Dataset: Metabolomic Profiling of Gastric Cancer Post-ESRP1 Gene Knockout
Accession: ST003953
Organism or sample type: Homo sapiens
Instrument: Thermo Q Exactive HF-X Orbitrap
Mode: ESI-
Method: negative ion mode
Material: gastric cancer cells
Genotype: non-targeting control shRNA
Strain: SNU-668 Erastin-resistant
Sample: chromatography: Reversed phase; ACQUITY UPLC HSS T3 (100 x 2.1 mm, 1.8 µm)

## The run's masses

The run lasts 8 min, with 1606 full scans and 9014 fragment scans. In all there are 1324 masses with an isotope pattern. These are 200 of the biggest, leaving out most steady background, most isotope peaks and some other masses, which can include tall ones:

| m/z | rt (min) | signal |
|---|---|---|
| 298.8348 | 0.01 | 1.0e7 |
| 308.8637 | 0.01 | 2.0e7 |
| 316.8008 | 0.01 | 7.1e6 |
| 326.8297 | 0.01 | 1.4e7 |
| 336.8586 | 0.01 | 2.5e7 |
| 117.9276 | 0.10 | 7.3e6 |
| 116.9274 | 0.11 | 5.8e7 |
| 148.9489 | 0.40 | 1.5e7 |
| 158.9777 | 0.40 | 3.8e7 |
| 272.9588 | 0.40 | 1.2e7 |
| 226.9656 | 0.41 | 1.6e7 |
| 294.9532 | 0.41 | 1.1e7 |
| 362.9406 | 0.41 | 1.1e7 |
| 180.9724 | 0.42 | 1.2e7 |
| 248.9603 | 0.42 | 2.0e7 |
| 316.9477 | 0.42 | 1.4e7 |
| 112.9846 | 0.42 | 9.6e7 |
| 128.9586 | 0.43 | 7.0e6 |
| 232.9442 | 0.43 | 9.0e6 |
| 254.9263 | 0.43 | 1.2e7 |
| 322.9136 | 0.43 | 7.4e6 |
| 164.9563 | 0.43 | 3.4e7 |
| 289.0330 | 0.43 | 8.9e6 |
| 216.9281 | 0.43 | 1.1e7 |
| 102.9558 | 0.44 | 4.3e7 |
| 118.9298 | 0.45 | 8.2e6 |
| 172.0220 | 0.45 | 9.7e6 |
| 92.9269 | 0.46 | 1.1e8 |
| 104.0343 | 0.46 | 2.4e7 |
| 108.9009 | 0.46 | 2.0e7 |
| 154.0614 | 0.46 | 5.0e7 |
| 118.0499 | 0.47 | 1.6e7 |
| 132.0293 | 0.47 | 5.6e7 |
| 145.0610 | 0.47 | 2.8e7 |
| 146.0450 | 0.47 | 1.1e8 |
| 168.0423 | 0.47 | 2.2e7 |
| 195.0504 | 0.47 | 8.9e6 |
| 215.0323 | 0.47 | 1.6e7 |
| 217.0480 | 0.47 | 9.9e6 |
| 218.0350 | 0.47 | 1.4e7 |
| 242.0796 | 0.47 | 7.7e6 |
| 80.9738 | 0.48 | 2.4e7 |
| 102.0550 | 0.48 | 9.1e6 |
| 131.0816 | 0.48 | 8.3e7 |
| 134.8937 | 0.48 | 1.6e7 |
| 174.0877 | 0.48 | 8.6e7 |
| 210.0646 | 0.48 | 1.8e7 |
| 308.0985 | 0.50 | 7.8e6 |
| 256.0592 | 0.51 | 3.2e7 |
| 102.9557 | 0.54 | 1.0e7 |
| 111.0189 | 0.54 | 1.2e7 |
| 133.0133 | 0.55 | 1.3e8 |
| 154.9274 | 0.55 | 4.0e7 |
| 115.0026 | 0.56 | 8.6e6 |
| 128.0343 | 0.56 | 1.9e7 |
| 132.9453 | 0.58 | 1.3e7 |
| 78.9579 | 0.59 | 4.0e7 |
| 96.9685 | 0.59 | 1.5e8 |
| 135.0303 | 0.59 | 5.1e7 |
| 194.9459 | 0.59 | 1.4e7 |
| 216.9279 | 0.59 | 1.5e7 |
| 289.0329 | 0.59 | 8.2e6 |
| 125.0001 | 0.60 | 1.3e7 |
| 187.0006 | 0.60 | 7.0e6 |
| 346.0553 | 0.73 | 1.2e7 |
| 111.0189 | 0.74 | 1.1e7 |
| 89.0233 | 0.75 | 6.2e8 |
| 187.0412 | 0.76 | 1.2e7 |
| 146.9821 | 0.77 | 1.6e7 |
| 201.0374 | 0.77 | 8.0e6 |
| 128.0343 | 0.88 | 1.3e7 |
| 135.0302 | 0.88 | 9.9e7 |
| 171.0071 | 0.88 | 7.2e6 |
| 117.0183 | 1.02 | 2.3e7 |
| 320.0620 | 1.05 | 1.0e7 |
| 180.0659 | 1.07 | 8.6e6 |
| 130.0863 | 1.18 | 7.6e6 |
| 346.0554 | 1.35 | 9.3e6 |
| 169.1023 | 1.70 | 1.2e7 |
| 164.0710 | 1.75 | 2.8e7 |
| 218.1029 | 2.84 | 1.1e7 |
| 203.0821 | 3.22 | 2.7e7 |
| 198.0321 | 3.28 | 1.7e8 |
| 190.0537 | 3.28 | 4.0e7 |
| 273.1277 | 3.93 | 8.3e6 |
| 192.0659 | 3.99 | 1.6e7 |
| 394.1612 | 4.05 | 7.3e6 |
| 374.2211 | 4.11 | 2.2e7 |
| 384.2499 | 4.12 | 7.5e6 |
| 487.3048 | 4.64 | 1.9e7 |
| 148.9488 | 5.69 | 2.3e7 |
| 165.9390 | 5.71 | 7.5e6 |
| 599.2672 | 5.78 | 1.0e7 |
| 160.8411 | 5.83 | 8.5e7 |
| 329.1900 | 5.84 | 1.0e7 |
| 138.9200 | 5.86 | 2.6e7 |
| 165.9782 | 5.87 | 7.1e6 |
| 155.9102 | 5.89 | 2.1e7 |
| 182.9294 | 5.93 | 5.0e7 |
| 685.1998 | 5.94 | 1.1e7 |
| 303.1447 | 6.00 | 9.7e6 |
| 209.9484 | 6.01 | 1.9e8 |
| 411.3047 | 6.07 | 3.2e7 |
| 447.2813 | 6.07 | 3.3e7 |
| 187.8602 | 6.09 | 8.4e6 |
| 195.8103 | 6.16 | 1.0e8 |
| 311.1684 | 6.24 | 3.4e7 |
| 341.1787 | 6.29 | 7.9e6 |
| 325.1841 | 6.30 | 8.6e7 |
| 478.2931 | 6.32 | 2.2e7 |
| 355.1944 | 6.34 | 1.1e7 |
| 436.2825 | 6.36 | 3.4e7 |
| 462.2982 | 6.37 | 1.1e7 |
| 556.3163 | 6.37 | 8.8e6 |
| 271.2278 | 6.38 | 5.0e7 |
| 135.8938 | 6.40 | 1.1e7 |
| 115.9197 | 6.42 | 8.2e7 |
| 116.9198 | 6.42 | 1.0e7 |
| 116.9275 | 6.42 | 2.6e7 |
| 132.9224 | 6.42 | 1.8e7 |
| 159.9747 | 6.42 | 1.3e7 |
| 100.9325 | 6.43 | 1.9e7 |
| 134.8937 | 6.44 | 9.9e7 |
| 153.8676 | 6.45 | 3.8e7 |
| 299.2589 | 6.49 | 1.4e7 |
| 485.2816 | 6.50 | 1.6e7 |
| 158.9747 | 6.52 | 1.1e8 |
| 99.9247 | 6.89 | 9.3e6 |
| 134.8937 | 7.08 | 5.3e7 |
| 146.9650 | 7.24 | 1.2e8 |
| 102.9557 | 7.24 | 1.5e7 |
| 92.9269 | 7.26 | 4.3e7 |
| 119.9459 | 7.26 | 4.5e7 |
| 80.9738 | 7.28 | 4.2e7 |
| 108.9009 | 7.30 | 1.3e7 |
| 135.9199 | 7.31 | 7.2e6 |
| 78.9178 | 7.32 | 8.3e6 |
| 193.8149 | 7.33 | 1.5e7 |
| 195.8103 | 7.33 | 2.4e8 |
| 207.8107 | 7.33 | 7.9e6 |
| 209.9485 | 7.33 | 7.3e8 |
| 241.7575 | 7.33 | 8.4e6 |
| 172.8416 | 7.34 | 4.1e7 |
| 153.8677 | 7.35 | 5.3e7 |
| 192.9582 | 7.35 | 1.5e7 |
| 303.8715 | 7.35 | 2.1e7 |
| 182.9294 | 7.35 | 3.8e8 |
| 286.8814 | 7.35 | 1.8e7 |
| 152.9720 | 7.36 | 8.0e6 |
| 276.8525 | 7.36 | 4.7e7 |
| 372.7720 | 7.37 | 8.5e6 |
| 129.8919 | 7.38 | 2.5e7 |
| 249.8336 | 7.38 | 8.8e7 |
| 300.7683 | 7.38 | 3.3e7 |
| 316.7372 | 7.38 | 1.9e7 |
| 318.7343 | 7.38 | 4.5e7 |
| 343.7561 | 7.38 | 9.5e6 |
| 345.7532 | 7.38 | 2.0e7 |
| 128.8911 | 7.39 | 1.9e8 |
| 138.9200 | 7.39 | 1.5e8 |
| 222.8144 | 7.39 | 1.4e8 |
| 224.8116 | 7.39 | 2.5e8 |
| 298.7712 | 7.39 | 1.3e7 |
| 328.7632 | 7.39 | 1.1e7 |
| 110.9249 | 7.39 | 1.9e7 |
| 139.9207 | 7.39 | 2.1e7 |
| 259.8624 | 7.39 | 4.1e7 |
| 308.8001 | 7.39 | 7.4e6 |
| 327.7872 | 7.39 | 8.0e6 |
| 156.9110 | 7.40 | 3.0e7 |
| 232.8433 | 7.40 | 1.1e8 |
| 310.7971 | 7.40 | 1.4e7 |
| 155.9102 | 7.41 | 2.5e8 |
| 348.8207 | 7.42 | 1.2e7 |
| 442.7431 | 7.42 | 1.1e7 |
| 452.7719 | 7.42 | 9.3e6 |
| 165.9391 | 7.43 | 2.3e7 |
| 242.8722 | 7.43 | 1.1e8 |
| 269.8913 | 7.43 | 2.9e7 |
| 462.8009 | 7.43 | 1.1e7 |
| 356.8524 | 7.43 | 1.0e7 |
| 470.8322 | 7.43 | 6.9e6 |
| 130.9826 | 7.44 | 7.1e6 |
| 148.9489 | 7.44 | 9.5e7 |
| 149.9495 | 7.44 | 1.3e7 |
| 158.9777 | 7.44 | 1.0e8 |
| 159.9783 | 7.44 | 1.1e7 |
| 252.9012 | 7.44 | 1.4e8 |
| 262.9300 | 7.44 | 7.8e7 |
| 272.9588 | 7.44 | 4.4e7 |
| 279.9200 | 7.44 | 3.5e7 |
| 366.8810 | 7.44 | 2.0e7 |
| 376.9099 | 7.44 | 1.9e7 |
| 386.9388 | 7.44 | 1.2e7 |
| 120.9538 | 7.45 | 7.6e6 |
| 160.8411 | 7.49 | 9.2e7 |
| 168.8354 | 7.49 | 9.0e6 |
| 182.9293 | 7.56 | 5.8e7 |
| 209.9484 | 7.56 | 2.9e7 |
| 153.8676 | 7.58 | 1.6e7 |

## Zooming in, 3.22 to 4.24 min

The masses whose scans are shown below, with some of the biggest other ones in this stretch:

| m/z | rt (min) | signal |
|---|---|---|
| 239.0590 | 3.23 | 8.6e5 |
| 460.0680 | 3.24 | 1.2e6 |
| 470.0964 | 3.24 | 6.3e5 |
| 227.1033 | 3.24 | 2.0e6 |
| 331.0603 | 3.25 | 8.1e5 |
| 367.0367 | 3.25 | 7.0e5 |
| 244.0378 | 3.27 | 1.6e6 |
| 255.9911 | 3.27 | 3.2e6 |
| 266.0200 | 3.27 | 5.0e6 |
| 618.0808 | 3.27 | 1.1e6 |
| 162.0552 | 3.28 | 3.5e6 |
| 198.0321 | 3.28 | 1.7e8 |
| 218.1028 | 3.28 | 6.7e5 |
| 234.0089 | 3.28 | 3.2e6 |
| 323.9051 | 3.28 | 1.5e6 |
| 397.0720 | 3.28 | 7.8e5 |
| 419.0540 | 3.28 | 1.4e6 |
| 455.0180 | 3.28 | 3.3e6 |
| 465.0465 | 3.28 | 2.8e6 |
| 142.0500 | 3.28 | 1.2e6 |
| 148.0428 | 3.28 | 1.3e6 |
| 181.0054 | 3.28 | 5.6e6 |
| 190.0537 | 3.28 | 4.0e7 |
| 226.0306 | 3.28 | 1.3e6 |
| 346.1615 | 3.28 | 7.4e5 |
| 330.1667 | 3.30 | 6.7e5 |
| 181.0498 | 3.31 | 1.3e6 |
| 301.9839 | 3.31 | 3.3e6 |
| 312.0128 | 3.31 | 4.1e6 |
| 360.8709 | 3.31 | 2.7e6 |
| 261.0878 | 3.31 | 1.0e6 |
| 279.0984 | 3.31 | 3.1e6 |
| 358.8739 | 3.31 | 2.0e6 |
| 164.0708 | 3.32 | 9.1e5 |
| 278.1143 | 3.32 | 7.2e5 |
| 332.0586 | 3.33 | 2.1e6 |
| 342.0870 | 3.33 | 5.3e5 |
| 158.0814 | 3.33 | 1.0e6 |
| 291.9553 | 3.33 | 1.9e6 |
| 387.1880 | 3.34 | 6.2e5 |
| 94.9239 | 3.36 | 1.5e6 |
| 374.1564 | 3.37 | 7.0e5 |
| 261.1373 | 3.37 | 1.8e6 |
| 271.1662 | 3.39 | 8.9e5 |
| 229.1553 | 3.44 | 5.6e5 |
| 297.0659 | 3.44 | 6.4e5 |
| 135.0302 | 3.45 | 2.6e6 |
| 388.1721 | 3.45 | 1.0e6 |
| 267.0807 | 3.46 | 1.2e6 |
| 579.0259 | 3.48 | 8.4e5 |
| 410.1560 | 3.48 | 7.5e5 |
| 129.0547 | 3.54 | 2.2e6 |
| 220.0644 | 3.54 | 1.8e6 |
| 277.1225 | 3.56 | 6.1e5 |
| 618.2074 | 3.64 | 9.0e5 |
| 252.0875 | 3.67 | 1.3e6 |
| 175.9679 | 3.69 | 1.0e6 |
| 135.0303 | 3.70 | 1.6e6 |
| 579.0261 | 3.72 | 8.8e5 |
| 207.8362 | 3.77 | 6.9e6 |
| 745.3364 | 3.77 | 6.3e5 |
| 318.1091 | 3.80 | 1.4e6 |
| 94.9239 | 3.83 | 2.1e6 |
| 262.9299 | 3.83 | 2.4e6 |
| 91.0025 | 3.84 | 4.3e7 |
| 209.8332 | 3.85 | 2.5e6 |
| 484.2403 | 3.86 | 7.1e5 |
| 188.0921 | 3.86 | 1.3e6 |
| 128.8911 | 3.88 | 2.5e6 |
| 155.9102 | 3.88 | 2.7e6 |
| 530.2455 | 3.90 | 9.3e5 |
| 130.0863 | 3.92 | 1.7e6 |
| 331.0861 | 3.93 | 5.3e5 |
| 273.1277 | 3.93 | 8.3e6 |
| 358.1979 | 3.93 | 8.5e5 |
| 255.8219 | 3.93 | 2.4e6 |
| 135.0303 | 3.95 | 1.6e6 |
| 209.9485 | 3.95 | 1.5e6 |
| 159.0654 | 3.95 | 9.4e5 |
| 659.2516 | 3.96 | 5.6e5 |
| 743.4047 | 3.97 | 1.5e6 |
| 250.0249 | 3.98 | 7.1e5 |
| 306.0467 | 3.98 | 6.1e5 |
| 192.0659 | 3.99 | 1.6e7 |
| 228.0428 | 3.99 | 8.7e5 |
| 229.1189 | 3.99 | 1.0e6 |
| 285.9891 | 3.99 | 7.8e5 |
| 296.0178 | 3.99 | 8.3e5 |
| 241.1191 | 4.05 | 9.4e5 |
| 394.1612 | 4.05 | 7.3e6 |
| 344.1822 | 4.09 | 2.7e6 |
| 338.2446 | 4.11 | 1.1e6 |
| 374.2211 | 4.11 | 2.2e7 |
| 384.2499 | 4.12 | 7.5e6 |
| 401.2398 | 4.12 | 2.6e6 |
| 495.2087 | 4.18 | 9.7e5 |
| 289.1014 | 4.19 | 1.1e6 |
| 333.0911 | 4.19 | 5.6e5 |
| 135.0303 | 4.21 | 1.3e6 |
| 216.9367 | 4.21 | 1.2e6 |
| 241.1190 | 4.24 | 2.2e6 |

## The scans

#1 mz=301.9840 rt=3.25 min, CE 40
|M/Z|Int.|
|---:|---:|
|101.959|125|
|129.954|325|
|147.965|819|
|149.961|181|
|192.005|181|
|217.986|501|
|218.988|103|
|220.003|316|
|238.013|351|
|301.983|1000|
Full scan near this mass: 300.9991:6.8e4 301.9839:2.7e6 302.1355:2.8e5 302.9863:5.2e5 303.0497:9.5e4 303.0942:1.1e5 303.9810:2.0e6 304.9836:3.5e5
No annotation.

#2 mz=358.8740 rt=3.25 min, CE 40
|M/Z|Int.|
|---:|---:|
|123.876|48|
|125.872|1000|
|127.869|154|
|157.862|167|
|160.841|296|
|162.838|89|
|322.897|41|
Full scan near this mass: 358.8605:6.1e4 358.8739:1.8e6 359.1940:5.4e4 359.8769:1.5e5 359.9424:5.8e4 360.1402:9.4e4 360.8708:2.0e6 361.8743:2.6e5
Likely inorganic or metal-containing ion.

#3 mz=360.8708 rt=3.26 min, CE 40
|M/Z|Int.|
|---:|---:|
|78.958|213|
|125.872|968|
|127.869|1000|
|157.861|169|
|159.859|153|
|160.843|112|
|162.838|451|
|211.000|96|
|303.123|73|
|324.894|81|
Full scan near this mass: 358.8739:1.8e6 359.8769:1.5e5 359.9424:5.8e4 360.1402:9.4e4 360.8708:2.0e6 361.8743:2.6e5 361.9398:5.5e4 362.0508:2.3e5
Likely inorganic or metal-containing ion.

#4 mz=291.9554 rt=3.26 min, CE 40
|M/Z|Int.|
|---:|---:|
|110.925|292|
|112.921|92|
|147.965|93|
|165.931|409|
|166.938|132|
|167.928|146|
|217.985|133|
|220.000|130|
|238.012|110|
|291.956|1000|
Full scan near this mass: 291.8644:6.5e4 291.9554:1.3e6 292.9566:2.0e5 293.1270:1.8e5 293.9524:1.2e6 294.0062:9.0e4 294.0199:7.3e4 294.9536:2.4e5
Likely inorganic or metal-containing ion.

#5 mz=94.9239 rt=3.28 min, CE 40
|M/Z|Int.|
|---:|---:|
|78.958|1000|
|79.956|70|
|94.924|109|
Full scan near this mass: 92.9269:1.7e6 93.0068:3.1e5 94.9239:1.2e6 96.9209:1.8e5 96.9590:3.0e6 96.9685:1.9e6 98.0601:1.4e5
Likely inorganic or metal-containing ion. A better scan would help confirm this.

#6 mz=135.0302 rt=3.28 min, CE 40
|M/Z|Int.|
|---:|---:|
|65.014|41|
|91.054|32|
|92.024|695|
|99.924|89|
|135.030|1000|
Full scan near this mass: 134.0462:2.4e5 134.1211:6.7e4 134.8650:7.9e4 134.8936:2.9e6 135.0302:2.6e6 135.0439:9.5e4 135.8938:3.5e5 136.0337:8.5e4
Composition C5H3N4O-; not identified further.
Annotated peaks: 65.014 C3HN2- (loss of C2H2N2O); 92.024 C4H2N3- (loss of HNCO); 135.030 C5H3N4O- precursor

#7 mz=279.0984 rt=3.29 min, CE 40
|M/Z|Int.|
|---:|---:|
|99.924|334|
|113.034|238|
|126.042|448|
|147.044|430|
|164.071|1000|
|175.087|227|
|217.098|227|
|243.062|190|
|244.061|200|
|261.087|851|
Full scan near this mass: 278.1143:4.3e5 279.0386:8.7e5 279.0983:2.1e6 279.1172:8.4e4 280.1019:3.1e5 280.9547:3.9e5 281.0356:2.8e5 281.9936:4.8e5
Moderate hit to Asp-Phe, NC(CC(=O)O)C(=O)NC(Cc1ccccc1)C(=O)O; C13H16N2O5 as [M-H]-. The formula is firmer than the structure. Class: Carboxylic acids and derivatives.
Annotated peaks: 113.034 C4H5N2O2- (loss of C9H10O3); 126.042 C5H6N2O2-•; 147.044 C9H7O2- (loss of C4H8N2O3); 164.071 C9H10NO2- (loss of C4H5NO3); 175.087 C10H11N2O- (loss of C3H4O4); 261.087 C13H13N2O4- (loss of H2O)

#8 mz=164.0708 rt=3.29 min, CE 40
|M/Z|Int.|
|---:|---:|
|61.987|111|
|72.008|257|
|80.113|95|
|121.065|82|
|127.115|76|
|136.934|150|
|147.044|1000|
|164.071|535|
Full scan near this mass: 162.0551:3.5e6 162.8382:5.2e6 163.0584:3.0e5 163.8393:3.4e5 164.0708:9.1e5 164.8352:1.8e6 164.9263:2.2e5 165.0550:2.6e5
Composition C9H10NO2-; not identified further. Likely class: Carboxylic acids and derivatives.
Annotated peaks: 72.008 C2H2NO2- (loss of C7H8); 121.065 C8H9O- (loss of HNCO); 147.044 C9H7O2- (loss of NH3); 164.071 C9H10NO2- precursor

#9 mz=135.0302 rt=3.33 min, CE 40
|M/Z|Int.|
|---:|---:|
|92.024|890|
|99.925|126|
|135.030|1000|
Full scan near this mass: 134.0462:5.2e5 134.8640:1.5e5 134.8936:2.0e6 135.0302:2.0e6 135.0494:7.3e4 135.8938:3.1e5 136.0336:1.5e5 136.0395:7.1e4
Composition C5H3N4O-; not identified further.
Annotated peaks: 92.024 C4H2N3- (loss of HNCO); 135.030 C5H3N4O- precursor

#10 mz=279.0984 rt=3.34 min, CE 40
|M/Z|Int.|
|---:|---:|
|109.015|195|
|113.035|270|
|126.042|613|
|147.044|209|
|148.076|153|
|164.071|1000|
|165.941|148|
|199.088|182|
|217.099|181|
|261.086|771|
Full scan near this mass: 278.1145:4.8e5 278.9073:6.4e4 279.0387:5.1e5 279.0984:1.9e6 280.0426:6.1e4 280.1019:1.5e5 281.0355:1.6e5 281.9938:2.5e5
[M-H]-, C13H16N2O5, NC(CC(=O)O)C(=O)NC(Cc1ccccc1)C(=O)O, Asp-Phe [level 2] No standard was run, so an isomer is possible. Class: Carboxylic acids and derivatives.
Annotated peaks: 109.015 C5H3NO2-•; 113.035 C4H5N2O2- (loss of C9H10O3); 126.042 C5H6N2O2-•; 147.044 C9H7O2- from *C(Cc1ccccc1)C(=O)O; 148.076 C9H10NO- (loss of C4H5NO4); 164.071 C9H10NO2- from *NC(Cc1ccccc1)C(=O)O; 261.086 C13H13N2O4- (loss of H2O)

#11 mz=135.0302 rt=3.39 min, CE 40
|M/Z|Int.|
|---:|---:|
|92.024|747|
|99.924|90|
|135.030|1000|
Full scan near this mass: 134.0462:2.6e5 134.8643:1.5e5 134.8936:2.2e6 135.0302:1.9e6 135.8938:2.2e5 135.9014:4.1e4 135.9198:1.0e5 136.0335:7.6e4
Composition C5H3N4O-; not identified further.
Annotated peaks: 92.024 C4H2N3- (loss of HNCO); 135.030 C5H3N4O- precursor

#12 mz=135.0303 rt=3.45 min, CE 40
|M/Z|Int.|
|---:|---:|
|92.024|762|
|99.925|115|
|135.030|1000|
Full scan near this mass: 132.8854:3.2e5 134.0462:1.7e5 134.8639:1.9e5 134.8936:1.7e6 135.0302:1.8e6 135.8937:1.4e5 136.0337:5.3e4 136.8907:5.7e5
Composition C5H3N4O-; not identified further.
Annotated peaks: 92.024 C4H2N3- (loss of HNCO); 135.030 C5H3N4O- precursor

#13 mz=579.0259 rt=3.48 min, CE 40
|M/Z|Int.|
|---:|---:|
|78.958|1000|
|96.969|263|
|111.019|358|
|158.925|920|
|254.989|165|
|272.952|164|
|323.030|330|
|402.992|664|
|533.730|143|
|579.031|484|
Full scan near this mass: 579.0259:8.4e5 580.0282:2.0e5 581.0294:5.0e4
[M-H]- of Uridine 5'-diphosphoglucuronic acid (C15H22N2O18P2); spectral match. O=C(O)C1OC(OP(=O)(O)OP(=O)(O)OCC2OC(n3ccc(O)nc3=O)C(O)C2O)C(O)C(O)C1O No standard was run, so an isomer is possible. (Nucleosides, nucleotides, and analogues > Pyrimidine nucleotides).
Annotated peaks: 78.958 O3P-; 96.969 H2O4P-; 111.019 C4H3N2O2-; 323.030 C14H12O7P-; 402.992 C9H13N2O12P2- (loss of C6H8O6)

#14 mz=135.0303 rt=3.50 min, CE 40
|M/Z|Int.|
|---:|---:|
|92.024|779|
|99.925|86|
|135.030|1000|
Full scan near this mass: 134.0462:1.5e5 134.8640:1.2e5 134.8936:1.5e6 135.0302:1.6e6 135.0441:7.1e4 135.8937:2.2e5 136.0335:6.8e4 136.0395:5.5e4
Composition C5H3N4O-; not identified further.
Annotated peaks: 92.024 C4H2N3- (loss of HNCO); 135.030 C5H3N4O- precursor

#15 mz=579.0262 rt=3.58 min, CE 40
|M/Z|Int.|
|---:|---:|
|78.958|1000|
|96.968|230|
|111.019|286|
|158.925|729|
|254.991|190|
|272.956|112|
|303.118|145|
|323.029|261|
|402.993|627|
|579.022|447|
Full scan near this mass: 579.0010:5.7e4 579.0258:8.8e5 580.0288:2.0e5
Putatively Uridine 5'-diphosphoglucuronic acid (C15H22N2O18P2, [M-H]-): C1(O)C(O)C(COP(=O)(O)OP(=O)(O)OC2OC(C(=O)O)C(O)C(O)C2O)OC1n1ccc(O)nc1=O A positional isomer or stereoisomer could give the same spectrum.
Annotated peaks: 78.958 O3P-; 96.968 H2O4P-; 111.019 C4H3N2O2-; 323.029 C7H17O10P2-; 402.993 C9H13N2O12P2- (loss of C6H8O6); 579.022 C15H21N2O18P2- precursor

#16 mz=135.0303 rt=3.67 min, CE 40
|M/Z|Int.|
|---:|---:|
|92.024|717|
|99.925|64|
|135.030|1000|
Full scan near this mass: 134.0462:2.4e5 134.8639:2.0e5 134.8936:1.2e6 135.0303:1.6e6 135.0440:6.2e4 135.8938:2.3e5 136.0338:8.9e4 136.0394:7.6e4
Composition C5H3N4O-; not identified further.
Annotated peaks: 92.024 C4H2N3- (loss of HNCO); 135.030 C5H3N4O- precursor

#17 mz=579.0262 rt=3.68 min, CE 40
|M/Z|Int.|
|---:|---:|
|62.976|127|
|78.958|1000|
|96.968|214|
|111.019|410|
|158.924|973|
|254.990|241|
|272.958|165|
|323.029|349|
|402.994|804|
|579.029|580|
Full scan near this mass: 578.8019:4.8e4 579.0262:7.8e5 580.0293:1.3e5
[M-H]-, C15H22N2O18P2, O=C(O)C1OC(OP(=O)(O)OP(=O)(O)OCC2OC(n3ccc(O)nc3=O)C(O)C2O)C(O)C(O)C1O, Uridine 5'-diphosphoglucuronic acid [level 2] A positional isomer or stereoisomer could give the same spectrum. Belongs to Pyrimidine nucleotides.
Annotated peaks: 78.958 O3P-; 96.968 H2O4P-; 111.019 C4H3N2O2-; 254.990 C6H8O9P-; 579.029 C15H21N2O18P2- precursor

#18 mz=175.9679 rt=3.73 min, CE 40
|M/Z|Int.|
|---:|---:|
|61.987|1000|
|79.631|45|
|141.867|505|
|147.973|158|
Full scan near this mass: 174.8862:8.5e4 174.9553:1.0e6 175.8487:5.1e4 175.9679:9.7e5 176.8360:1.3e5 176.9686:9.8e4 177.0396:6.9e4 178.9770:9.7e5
Likely inorganic or metal-containing ion.

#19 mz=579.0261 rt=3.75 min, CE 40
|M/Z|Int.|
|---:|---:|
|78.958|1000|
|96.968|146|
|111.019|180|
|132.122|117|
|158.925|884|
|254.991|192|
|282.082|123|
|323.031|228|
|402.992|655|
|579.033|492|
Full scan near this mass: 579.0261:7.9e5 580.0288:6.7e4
C15H22N2O18P2, seen as [M-H]-. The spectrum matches Uridine 5'-diphosphoglucuronic acid, O=C(O)C1OC(OP(=O)(O)OP(=O)(O)OCC2OC(n3ccc(O)nc3=O)C(O)C2O)C(O)C(O)C1O (MSI level 2). A positional isomer or stereoisomer could give the same spectrum. Class: Pyrimidine nucleotides.
Annotated peaks: 78.958 O3P-; 96.968 H2O4P-; 111.019 C4H3N2O2-; 323.031 C14H12O7P-; 402.992 C9H13N2O12P2- (loss of C6H8O6)

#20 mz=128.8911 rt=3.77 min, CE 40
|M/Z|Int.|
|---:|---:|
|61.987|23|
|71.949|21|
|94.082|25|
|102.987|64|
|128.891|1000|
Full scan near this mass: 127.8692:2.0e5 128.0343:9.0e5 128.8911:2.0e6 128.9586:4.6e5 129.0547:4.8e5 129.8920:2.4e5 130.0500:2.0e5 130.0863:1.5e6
Likely inorganic or metal-containing ion.

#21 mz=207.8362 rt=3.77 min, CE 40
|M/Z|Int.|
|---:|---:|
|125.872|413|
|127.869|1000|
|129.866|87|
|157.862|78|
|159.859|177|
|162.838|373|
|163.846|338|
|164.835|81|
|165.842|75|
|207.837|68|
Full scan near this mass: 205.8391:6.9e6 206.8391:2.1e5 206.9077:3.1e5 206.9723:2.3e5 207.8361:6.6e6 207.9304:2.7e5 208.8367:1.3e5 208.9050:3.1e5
Likely inorganic or metal-containing ion.

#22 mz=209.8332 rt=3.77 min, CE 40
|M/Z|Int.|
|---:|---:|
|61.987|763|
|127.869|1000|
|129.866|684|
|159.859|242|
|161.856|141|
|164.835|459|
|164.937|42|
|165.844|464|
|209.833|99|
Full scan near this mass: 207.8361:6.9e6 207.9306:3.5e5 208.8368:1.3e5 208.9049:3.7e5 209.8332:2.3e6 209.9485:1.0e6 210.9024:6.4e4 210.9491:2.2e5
Likely inorganic or metal-containing ion.

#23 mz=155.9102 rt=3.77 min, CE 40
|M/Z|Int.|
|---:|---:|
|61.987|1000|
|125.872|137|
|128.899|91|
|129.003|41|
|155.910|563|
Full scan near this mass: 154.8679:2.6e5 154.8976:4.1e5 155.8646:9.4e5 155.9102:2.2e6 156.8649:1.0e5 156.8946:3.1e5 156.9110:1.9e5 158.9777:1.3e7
Likely inorganic or metal-containing ion.

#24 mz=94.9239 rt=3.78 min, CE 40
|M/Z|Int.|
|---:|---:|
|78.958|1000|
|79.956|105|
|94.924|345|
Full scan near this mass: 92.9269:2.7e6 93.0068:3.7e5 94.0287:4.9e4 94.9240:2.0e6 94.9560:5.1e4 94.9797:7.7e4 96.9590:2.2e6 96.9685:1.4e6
Likely inorganic or metal-containing ion. A better scan would help confirm this.

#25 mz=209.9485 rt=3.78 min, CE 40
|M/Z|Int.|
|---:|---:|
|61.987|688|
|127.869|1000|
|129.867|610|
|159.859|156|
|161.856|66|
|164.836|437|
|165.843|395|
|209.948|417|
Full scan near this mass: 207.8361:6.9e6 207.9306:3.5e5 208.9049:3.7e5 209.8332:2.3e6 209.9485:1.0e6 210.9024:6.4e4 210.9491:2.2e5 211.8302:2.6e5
Likely inorganic or metal-containing ion. The spectrum may be mixed.

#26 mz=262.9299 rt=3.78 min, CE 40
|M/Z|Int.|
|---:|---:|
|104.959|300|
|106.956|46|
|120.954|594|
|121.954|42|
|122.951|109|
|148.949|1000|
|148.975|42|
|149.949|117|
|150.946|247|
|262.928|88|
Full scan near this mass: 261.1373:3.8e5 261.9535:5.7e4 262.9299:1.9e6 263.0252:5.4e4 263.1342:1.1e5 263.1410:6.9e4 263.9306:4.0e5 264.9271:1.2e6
Likely inorganic or metal-containing ion.

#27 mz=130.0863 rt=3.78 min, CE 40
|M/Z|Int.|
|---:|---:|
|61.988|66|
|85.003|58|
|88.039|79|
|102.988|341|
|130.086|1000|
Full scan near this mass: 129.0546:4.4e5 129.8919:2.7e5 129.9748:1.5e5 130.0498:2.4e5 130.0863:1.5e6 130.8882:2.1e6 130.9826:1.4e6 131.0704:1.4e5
Tentative composition C6H12NO2-.

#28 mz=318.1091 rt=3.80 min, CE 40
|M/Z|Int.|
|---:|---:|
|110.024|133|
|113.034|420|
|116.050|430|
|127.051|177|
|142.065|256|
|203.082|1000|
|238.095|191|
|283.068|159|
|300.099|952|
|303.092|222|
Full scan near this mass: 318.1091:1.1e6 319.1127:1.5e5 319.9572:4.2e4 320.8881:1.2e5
Composition C15H16N3O5-; not identified further. Likely class: Carboxylic acids and derivatives.
Annotated peaks: 110.024 C5H4NO2-; 113.034 C4H5N2O2-; 116.050 C8H6N-; 127.051 C5H7N2O2- (loss of C10H9NO3); 142.065 C10H8N- (loss of C5H8N2O5); 203.082 C11H11N2O2- (loss of C4H5NO3)

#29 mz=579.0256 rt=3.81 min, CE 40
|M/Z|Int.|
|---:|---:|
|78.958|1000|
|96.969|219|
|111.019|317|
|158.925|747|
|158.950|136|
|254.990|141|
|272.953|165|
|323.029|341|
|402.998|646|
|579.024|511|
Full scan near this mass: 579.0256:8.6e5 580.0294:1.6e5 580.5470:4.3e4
Level 2: Uridine 5'-diphosphoglucuronic acid | C15H22N2O18P2 | [M-H]- | O=C(O)C1OC(OP(=O)(O)OP(=O)(O)OCC2OC(n3ccc(O)nc3=O)C(O)C2O)C(O)C(O)C1O Isomers are not excluded. Class: Nucleosides, nucleotides, and analogues > Pyrimidine nucleotides.
Annotated peaks: 78.958 O3P-; 96.969 H2O4P-; 111.019 C4H3N2O2-; 254.990 C6H8O9P-; 323.029 C7H17O10P2-; 579.024 C15H21N2O18P2- precursor

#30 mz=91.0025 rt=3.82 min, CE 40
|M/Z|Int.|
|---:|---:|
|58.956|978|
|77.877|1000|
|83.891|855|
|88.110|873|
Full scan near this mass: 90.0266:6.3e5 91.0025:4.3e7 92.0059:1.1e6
Likely inorganic or metal-containing ion.

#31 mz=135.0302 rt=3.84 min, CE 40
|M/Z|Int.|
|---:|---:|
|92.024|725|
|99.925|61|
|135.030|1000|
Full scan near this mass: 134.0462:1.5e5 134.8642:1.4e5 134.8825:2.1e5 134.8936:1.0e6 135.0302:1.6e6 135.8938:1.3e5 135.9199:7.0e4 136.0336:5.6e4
Composition C5H3N4O-; not identified further.
Annotated peaks: 92.024 C4H2N3- (loss of HNCO); 135.030 C5H3N4O- precursor

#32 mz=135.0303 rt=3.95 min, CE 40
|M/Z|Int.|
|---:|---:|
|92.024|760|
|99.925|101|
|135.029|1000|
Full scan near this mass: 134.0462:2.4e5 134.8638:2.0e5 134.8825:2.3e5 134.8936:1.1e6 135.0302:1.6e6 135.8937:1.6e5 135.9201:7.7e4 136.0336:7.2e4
Composition C5H3N4O-; not identified further.
Annotated peaks: 92.024 C4H2N3- (loss of HNCO); 135.029 C5H3N4O- precursor

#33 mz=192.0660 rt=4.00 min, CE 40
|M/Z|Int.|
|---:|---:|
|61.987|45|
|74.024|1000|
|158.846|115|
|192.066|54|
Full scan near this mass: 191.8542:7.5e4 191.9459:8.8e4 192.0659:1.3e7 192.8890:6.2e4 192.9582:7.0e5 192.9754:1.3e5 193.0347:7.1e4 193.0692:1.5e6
Phenylacetylglycine, O=C(O)CNC(=O)Cc1ccccc1; C10H11NO3, [M-H]-. No standard was run.
Structure candidates for C10H11NO3 [M-H]-, most likely first: Phenylacetylglycine, O=C(O)CNC(=O)Cc1ccccc1, p=0.97; something else, p=0.03
Annotated peaks: 74.024 C2H4NO2- glycinate; 192.066 C10H10NO3- precursor

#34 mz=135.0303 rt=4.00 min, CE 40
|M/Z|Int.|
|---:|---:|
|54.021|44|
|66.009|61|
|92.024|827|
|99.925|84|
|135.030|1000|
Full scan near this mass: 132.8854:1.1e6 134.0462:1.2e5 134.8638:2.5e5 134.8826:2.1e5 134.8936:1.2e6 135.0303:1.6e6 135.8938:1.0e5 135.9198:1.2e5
Composition C5H3N4O-; not identified further.
Annotated peaks: 92.024 C4H2N3- (loss of HNCO); 135.030 C5H3N4O- precursor

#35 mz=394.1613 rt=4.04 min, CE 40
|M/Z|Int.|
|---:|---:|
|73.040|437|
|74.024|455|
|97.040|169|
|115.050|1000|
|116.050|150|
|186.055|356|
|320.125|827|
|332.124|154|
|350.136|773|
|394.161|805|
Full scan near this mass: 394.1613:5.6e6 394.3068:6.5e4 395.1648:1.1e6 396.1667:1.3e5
Composition C18H24N3O7-; not identified further. Likely class: Polypeptides.
Annotated peaks: 73.040 C2H5N2O-; 74.024 C2H4NO2-; 97.040 C4H5N2O-; 115.050 C4H7N2O2-; 116.050 C8H6N-; 186.055 C11H8NO2-; 320.125 C17H20O6-•; 394.161 C18H24N3O7- precursor

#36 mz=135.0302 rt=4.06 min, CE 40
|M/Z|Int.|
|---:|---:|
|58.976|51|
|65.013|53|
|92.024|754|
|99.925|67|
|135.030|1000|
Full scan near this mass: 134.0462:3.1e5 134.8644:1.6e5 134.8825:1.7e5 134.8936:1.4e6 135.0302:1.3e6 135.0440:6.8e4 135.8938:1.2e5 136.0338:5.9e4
Composition C5H3N4O-; not identified further.
Annotated peaks: 65.013 C3HN2- (loss of C2H2N2O); 92.024 C4H2N3- (loss of HNCO); 135.030 C5H3N4O- precursor

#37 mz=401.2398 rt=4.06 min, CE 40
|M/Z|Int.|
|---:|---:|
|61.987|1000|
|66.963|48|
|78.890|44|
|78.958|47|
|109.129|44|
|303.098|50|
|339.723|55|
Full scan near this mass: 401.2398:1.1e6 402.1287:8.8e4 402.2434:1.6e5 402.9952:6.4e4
Formula candidates: C18H33N4O6-, score 0.16.

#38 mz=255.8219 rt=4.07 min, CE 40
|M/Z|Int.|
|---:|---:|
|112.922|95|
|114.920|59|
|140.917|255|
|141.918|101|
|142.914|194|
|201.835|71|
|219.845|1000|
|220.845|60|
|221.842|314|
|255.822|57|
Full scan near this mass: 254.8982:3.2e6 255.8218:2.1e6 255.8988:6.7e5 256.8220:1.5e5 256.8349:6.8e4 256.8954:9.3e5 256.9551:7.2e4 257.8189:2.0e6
Likely inorganic or metal-containing ion.

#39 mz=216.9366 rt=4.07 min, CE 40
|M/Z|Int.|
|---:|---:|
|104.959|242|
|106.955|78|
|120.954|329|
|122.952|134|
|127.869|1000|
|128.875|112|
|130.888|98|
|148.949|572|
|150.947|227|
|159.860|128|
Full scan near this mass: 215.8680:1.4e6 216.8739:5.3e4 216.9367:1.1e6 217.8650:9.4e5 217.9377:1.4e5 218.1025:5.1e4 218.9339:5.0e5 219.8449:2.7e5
Likely inorganic or metal-containing ion.

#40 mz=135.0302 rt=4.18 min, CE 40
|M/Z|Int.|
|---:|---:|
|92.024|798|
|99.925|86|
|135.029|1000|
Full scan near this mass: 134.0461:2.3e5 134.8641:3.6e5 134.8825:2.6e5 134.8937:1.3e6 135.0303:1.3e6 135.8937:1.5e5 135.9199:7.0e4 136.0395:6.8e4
Composition C5H3N4O-; not identified further.
Annotated peaks: 92.024 C4H2N3- (loss of HNCO); 135.029 C5H3N4O- precursor

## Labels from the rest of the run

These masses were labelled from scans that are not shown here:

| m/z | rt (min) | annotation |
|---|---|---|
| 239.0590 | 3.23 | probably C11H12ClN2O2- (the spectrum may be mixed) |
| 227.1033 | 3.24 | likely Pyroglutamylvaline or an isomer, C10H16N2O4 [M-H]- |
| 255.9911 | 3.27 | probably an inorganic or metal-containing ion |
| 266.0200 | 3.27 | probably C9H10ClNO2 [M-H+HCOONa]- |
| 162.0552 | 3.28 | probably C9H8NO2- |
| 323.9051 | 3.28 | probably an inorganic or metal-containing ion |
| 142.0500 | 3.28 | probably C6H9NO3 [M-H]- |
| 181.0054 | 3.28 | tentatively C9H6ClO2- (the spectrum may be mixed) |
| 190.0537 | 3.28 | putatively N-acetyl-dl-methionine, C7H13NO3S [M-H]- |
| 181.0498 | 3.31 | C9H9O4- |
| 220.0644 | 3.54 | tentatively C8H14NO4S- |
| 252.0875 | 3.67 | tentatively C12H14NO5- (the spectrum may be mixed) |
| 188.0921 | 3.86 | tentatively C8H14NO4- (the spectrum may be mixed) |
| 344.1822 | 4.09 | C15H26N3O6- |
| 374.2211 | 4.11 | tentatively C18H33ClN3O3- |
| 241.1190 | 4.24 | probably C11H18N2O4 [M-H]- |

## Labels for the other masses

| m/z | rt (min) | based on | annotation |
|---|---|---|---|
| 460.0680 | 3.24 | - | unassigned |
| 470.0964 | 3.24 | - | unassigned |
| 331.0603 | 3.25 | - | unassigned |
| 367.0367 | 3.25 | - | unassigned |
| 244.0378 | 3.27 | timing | probably [M+HCOO]- of the molecule that gives 266.0200 (C9H10ClNO2) |
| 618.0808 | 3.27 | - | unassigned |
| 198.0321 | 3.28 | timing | probably [M-H]- of the molecule that gives 266.0200 (C9H10ClNO2) |
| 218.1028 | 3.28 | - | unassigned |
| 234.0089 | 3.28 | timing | probably [M+Cl]- of the molecule that gives 266.0200 (C9H10ClNO2) |
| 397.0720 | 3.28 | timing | probably [2M-H]- of the molecule that gives 266.0200 (C9H10ClNO2) |
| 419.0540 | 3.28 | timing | probably [2M+Na-2H]- of the molecule that gives 266.0200 (C9H10ClNO2) |
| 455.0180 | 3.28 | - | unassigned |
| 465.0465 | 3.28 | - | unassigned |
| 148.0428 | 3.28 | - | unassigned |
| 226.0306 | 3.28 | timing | probably [M+Cl]- of the molecule that gives 190.0537 (putatively N-acetyl-dl-methionine) |
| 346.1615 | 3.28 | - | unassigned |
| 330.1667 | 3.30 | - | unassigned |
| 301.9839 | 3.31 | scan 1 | unassigned |
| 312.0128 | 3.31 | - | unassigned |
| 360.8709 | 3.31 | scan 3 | probably an inorganic or metal-containing ion |
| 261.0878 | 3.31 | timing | probably [M-H-H2O]- of the molecule that gives 279.0984 (putatively Asp-Phe) |
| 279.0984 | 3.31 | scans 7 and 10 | putatively Asp-Phe, C13H16N2O5 [M-H]- |
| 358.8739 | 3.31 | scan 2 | probably an inorganic or metal-containing ion |
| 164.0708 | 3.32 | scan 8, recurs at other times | C9H10NO2- (perhaps background, or a peak's tail) |
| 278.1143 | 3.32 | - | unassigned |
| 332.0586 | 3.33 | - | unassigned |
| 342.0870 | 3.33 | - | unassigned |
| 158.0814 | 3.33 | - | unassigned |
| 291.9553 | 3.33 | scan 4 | probably an inorganic or metal-containing ion |
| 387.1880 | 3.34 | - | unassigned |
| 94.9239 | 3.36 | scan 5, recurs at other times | probably an inorganic or metal-containing ion (perhaps background, or a peak's tail) |
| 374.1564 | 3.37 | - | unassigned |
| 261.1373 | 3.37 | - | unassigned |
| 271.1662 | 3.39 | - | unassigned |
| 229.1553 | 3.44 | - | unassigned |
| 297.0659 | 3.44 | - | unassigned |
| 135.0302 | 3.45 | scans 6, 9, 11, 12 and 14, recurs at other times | C5H3N4O- (perhaps background, or a peak's tail) |
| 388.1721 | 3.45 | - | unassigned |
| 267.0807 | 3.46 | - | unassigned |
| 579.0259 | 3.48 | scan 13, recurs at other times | putatively Uridine 5'-diphosphoglucuronic acid or an isomer, C15H22N2O18P2 [M-H]- (perhaps background, or a peak's tail) |
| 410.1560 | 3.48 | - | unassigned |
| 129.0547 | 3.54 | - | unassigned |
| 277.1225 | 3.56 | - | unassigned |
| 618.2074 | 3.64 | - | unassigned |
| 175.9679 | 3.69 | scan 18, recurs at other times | probably an inorganic or metal-containing ion (perhaps background, or a peak's tail) |
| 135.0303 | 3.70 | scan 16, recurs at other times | C5H3N4O- (perhaps background, or a peak's tail) |
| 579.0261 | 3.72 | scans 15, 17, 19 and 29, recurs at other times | putatively Uridine 5'-diphosphoglucuronic acid or an isomer, C15H22N2O18P2 [M-H]- (perhaps background, or a peak's tail) |
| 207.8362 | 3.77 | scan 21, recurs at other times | probably an inorganic or metal-containing ion (perhaps background, or a peak's tail) |
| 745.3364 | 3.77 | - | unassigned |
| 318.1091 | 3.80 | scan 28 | C15H16N3O5- |
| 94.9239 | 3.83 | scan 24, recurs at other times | probably an inorganic or metal-containing ion (perhaps background, or a peak's tail) |
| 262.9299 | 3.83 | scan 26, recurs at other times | probably an inorganic or metal-containing ion (perhaps background, or a peak's tail) |
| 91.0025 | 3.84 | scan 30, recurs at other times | probably an inorganic or metal-containing ion (perhaps background, or a peak's tail) |
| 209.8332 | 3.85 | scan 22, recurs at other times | probably an inorganic or metal-containing ion (perhaps background, or a peak's tail) |
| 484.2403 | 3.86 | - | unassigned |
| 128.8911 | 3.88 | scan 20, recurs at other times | probably an inorganic or metal-containing ion (perhaps background, or a peak's tail) |
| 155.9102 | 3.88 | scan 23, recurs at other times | probably an inorganic or metal-containing ion (perhaps background, or a peak's tail) |
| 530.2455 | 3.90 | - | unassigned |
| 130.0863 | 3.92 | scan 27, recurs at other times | tentatively C6H12NO2- (perhaps background, or a peak's tail) |
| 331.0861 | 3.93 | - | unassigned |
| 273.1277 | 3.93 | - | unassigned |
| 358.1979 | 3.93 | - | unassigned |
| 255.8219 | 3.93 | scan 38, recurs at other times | probably an inorganic or metal-containing ion (perhaps background, or a peak's tail) |
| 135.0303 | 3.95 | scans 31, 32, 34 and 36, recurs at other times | C5H3N4O- (perhaps background, or a peak's tail) |
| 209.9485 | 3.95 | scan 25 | probably an inorganic or metal-containing ion |
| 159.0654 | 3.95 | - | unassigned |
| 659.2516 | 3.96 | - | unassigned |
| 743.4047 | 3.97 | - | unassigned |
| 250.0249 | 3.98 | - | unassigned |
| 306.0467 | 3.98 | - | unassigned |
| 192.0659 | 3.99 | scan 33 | Phenylacetylglycine, C10H11NO3 [M-H]- |
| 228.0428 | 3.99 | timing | probably [M+Cl]- of the molecule that gives 192.0659 (Phenylacetylglycine) |
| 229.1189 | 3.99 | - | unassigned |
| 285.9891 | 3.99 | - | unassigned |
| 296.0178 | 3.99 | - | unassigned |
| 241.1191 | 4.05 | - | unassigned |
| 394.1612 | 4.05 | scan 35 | C18H24N3O7- |
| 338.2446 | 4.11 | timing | probably [M-H]- of the molecule that gives 374.2211 (tentatively C18H33N3O3) |
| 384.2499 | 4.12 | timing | probably [M+HCOO]- of the molecule that gives 374.2211 (tentatively C18H33N3O3) |
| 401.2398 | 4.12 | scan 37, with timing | probably [M+NO3]- of the molecule that gives 374.2211 (tentatively C18H33N3O3) |
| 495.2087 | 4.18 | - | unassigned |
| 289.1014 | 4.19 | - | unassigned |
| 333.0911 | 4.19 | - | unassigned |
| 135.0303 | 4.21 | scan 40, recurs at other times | C5H3N4O- (perhaps background, or a peak's tail) |
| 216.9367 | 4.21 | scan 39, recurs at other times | probably an inorganic or metal-containing ion (perhaps background, or a peak's tail) |

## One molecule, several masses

- At 3.27 min, 6 masses probably come from one molecule, C9H10ClNO2: 266.0200 [M-H+HCOONa]-, 198.0321 [M-H]-, 244.0378 [M+HCOO]-, 234.0089 [M+Cl]-, 397.0720 [2M-H]- and 419.0540 [2M+Na-2H]-.
- At 3.28 min, 2 masses probably come from one molecule, putatively N-acetyl-dl-methionine (C7H13NO3S): 190.0537 [M-H]- and 226.0306 [M+Cl]-.
- At 3.31 min, 2 masses probably come from one molecule, putatively Asp-Phe (C13H16N2O5): 279.0984 [M-H]- and 261.0878 [M-H-H2O]-.
- At 3.99 min, 2 masses probably come from one molecule, Phenylacetylglycine (C10H11NO3): 192.0659 [M-H]- and 228.0428 [M+Cl]-.
- At 4.11 min, 4 masses probably come from one molecule, C18H33N3O3: 374.2211 [M+Cl]-, 338.2446 [M-H]-, 384.2499 [M+HCOO]- and 401.2398 [M+NO3]-.